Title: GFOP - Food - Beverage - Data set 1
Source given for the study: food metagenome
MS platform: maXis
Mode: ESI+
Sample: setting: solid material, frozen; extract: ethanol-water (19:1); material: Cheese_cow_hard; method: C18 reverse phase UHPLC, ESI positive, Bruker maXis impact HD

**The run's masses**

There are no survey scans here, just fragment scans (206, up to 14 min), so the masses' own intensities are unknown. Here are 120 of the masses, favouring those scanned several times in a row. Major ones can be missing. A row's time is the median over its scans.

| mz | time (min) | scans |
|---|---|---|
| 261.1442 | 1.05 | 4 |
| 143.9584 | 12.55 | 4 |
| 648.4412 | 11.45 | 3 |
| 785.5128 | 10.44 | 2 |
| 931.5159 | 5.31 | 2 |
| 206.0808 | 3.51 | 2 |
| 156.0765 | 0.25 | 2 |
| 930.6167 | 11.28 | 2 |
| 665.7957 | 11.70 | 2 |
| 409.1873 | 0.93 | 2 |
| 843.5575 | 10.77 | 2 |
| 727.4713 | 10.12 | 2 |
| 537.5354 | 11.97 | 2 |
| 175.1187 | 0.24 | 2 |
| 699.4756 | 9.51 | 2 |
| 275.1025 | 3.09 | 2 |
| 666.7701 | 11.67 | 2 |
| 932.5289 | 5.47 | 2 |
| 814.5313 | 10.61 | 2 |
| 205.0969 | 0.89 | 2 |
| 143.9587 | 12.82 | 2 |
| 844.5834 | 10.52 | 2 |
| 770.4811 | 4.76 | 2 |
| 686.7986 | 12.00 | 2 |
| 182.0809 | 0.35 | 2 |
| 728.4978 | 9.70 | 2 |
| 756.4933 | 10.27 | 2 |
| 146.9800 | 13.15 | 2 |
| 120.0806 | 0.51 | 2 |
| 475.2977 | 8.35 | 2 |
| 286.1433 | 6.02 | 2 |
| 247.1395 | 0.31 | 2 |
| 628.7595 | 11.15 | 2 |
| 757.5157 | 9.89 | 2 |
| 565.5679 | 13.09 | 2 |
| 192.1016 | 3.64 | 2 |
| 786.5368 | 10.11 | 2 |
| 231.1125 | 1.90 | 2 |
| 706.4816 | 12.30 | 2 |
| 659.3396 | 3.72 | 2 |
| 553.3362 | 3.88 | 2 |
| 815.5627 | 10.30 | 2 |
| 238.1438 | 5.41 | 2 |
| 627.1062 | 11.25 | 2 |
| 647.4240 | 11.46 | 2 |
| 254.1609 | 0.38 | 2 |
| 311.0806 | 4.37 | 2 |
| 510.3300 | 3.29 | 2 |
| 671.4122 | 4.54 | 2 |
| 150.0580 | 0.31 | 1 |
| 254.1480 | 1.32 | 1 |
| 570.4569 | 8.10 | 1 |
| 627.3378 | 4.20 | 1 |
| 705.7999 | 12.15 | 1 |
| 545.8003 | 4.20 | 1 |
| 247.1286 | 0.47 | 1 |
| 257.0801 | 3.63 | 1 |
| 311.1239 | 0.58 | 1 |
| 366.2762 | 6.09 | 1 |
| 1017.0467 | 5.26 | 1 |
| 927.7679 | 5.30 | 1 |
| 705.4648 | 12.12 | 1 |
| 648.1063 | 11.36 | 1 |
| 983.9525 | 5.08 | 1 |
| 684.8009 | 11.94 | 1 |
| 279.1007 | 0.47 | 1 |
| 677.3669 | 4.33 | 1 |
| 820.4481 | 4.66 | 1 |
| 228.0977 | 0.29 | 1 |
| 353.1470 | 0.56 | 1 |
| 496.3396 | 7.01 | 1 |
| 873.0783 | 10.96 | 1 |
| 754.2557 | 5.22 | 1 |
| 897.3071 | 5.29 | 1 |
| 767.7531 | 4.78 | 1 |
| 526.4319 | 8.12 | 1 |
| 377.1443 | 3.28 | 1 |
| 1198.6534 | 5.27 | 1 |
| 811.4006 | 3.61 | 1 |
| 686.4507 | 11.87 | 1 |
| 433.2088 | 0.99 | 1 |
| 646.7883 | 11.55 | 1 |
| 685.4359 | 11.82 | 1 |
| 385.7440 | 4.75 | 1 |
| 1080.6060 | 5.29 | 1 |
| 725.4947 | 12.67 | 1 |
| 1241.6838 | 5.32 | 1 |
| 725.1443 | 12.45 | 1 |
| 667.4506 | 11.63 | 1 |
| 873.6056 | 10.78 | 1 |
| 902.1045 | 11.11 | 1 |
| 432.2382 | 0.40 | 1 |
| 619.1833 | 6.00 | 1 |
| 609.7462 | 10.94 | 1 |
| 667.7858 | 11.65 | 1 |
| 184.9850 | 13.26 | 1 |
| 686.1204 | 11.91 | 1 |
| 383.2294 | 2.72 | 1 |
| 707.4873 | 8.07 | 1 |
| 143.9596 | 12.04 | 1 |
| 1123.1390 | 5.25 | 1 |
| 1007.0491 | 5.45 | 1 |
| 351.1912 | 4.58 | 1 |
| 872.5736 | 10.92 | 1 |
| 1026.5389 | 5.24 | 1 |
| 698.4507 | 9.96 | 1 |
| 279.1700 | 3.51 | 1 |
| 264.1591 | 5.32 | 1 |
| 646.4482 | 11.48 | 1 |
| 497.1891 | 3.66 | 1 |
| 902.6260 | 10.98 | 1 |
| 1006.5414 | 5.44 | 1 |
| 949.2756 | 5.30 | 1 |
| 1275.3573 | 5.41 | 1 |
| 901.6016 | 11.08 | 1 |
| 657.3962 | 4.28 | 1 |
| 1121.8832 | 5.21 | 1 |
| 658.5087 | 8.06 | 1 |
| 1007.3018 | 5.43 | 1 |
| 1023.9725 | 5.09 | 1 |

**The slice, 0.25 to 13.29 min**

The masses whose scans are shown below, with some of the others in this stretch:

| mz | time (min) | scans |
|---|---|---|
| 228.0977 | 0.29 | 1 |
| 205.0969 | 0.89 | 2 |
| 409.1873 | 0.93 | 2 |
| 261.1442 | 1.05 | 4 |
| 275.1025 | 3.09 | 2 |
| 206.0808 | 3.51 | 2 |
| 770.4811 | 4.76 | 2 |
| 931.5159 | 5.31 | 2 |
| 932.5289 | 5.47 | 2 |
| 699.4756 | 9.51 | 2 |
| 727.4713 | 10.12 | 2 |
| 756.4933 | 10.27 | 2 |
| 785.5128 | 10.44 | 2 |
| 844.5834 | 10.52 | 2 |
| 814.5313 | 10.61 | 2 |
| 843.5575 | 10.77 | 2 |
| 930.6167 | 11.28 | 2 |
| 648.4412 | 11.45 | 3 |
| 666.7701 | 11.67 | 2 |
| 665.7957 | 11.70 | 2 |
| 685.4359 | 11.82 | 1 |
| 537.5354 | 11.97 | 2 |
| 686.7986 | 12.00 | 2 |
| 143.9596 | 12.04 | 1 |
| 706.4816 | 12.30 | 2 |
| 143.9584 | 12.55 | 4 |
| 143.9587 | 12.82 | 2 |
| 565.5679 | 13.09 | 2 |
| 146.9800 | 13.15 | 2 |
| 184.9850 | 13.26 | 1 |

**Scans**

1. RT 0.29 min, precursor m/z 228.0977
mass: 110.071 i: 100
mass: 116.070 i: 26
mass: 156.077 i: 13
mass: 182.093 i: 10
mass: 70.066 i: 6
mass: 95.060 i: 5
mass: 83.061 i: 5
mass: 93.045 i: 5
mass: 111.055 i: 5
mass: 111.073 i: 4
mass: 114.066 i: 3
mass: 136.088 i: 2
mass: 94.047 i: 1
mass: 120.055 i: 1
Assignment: C9H14N3O4+; most likely C9H13N3O4 as [M+H]+. No structure assigned. Likely class: Carboxylic acids and derivatives.
Fragment ions:
  83.061 C4H7N2+ (loss of C5H7NO4)
  93.045 C5H5N2+ (loss of C4H9NO4)
  95.060 C5H7N2+ (loss of C4H7NO4)
  110.071 C5H8N3+ (loss of C4H6O4)
  111.055 C5H7N2O+ (loss of C4H7NO3)
  116.070 C5H10NO2+ (loss of C4H4N2O2)
  156.077 C6H10N3O2+ (loss of C3H4O2)
  182.093 C8H12N3O2+ (loss of CH2O2)

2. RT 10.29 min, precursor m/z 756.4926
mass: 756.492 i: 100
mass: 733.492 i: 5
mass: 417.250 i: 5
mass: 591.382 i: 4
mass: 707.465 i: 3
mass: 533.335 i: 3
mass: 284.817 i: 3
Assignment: Tentative composition C44H71NO7P+. A better scan would help confirm this.

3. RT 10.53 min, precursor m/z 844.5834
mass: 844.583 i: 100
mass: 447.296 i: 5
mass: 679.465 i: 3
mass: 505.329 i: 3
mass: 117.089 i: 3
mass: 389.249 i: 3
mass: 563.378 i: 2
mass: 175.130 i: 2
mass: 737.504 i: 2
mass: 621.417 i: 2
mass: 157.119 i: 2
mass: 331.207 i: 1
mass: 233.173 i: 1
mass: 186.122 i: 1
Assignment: Tentative composition C49H83NO8P+. A better scan would help confirm this.

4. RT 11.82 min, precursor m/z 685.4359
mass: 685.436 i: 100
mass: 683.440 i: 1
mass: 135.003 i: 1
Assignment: Tentative composition C42H63NaO4P+. This ion alone may not settle the call.

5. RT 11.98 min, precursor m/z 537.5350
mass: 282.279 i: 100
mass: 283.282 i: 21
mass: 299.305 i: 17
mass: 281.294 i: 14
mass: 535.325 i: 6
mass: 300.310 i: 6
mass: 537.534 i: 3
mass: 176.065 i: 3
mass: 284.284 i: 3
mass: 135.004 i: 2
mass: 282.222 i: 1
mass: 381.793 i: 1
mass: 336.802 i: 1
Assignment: [M+H]+ of C34H68N2O2; a weak lead is N-[2-(hexadecanoylamino)ethyl]hexadecanamide, CCCCCCCCCCCCCCCC(=O)NCCNC(=O)CCCCCCCCCCCCCCC or something close to it. Likely class: Fatty Acyls.
Fragment ions:
  281.294 C18H37N2+
  282.279 C18H36NO+
  299.305 C18H39N2O+
  537.534 C34H69N2O2+ precursor

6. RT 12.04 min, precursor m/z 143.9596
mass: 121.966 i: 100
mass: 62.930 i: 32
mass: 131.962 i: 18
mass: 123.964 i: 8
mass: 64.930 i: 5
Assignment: Reads as inorganic or metal-containing ion.

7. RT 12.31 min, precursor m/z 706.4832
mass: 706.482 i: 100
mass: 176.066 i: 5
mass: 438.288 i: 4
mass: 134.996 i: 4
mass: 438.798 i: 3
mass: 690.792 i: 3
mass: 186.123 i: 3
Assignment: Tentative composition C37H71NO9P+. The selected precursor is its M+2 isotope peak.

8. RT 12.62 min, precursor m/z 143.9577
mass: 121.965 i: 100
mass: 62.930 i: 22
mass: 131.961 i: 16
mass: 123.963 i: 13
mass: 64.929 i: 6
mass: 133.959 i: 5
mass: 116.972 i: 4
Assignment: Reads as inorganic or metal-containing ion.

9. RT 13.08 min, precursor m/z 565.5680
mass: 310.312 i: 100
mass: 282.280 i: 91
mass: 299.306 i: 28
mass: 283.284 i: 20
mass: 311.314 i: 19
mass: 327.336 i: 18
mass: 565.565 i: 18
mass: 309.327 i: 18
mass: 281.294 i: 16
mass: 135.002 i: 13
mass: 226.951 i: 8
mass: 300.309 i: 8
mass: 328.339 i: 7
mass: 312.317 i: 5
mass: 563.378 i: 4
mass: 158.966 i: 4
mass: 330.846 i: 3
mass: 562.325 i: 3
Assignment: The ion is C36H73N2O2+.
Fragment ions:
  281.294 C18H37N2+
  282.280 C18H36NO+
  299.306 C18H39N2O+
  309.327 C20H41N2+
  327.336 C20H43N2O+
  565.565 C36H73N2O2+ precursor

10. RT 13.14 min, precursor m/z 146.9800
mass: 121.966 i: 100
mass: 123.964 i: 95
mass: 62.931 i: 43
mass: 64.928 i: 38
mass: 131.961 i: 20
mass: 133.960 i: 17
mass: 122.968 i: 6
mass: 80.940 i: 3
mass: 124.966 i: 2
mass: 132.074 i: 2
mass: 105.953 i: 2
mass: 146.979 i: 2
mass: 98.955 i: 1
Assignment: Reads as inorganic or metal-containing ion.

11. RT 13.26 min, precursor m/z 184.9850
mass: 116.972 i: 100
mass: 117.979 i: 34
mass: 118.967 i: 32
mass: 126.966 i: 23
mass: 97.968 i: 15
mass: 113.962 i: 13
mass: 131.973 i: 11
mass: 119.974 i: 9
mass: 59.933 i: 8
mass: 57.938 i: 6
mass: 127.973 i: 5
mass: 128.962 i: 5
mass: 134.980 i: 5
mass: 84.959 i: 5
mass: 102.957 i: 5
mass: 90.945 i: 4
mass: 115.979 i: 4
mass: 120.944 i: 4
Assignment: Reads as inorganic or metal-containing ion.

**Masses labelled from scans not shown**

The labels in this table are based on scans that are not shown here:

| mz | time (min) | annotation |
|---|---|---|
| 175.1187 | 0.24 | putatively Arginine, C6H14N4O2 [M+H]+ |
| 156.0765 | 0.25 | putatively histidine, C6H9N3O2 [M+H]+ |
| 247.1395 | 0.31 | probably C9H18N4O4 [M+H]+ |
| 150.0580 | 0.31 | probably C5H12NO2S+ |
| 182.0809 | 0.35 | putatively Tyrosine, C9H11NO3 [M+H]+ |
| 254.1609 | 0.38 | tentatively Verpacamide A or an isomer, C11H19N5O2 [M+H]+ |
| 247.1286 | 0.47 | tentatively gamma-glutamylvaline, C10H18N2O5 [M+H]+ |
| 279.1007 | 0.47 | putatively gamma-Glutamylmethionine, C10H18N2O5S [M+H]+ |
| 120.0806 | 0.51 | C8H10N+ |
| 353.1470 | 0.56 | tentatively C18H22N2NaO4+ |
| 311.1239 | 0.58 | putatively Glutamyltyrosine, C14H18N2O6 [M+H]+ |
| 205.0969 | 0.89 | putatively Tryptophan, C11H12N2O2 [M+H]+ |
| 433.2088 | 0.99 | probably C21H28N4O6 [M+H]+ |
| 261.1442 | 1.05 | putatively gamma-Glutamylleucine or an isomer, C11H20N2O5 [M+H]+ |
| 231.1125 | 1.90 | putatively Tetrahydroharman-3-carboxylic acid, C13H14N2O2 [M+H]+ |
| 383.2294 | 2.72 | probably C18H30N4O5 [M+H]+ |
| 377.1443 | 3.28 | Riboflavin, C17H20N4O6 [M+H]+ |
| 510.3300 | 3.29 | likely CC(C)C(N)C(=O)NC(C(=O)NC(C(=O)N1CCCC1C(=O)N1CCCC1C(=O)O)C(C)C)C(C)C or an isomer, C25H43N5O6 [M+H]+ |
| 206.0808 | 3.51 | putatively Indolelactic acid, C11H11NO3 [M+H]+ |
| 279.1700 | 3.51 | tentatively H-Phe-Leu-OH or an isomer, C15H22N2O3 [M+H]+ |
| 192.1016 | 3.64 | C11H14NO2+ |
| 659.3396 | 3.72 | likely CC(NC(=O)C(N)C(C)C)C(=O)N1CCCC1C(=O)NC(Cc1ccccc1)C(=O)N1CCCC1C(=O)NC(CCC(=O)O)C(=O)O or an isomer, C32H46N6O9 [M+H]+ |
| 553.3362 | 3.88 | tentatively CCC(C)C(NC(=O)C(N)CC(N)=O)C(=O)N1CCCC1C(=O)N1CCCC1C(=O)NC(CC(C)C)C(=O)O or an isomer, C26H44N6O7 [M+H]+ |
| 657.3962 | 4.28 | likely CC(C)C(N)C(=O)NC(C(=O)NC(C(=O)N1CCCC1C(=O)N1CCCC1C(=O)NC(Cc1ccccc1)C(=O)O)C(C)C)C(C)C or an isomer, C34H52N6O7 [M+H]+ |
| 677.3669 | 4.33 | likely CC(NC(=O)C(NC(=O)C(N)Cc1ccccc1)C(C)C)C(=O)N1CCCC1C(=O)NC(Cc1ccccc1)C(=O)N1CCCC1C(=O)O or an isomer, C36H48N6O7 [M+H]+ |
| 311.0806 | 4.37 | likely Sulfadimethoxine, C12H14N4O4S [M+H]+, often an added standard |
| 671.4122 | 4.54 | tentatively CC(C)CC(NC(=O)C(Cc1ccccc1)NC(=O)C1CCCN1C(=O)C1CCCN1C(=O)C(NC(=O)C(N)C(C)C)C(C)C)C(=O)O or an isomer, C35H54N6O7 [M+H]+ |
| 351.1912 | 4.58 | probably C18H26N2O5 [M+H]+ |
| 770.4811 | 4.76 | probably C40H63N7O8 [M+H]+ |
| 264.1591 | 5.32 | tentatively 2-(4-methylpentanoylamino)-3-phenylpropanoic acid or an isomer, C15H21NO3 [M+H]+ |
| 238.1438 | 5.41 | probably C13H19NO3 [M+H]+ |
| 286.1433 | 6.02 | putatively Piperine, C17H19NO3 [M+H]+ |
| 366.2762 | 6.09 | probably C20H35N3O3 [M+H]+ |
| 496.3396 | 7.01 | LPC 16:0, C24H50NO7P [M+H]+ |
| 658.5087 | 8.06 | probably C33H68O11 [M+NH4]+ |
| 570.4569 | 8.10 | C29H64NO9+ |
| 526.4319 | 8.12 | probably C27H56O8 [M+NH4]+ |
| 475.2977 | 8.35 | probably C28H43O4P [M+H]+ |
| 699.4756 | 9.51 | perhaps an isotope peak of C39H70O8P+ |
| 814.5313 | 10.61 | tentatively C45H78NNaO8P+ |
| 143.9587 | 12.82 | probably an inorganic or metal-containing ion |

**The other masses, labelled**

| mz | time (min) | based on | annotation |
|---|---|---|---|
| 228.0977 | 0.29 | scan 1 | probably C9H13N3O4 [M+H]+ |
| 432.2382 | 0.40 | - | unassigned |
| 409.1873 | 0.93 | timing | probably [2M+H]+ of the molecule that gives 205.0969 (putatively Tryptophan) |
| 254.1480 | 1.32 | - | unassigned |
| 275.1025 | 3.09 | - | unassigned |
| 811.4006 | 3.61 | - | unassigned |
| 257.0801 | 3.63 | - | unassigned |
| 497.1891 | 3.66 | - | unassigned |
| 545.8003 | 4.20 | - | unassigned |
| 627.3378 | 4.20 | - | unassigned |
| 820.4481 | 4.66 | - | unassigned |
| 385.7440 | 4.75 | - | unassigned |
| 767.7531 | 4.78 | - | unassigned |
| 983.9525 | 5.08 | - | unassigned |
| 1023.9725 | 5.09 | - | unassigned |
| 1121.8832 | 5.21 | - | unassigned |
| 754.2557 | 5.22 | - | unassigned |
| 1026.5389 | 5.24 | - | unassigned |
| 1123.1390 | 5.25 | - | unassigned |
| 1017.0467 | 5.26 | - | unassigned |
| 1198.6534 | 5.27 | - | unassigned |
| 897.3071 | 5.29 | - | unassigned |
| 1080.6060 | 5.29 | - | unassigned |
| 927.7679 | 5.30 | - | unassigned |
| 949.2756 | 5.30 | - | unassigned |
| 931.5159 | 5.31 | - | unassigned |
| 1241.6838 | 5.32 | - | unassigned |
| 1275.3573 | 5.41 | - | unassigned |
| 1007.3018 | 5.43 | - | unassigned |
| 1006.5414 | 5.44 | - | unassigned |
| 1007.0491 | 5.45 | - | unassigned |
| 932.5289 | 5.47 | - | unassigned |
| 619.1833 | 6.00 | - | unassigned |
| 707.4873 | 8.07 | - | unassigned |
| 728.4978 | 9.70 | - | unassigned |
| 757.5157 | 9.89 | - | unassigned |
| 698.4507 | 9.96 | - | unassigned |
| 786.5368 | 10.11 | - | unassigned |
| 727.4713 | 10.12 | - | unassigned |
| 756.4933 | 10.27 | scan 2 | tentatively C44H71NO7P+ |
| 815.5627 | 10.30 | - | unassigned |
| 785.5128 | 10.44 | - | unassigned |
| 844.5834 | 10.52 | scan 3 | tentatively C49H83NO8P+ |
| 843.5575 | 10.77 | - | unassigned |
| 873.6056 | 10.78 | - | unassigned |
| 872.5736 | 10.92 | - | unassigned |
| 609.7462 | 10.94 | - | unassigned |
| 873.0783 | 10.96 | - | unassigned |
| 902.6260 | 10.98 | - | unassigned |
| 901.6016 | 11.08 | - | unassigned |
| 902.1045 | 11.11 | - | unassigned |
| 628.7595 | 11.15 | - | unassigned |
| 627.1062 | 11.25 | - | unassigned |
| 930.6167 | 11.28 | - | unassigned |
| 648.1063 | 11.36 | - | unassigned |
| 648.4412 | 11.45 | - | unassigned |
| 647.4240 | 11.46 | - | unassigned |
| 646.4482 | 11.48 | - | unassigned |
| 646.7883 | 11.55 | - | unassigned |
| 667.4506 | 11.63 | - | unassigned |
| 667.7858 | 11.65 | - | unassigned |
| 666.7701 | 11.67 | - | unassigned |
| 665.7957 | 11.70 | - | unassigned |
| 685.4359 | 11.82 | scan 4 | tentatively C42H63NaO4P+ |
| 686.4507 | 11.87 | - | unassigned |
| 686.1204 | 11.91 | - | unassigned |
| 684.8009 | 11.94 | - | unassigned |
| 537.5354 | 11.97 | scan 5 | tentatively N-[2-(hexadecanoylamino)ethyl]hexadecanamide or an isomer, C34H68N2O2 [M+H]+, usually a lab contaminant |
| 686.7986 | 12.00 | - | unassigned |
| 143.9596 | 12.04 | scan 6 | probably an inorganic or metal-containing ion |
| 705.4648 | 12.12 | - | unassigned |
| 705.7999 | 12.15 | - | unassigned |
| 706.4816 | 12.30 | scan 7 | perhaps an isotope peak of C37H71NO9P+ |
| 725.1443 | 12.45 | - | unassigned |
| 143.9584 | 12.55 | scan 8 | probably an inorganic or metal-containing ion |
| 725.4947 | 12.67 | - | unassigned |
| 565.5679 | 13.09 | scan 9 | C36H73N2O2+ |
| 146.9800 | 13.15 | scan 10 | probably an inorganic or metal-containing ion |
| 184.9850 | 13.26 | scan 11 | probably an inorganic or metal-containing ion |

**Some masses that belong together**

- At 0.89 min, 2 masses probably come from one molecule, putatively Tryptophan (C11H12N2O2): 205.0969 [M+H]+ and 409.1873 [2M+H]+.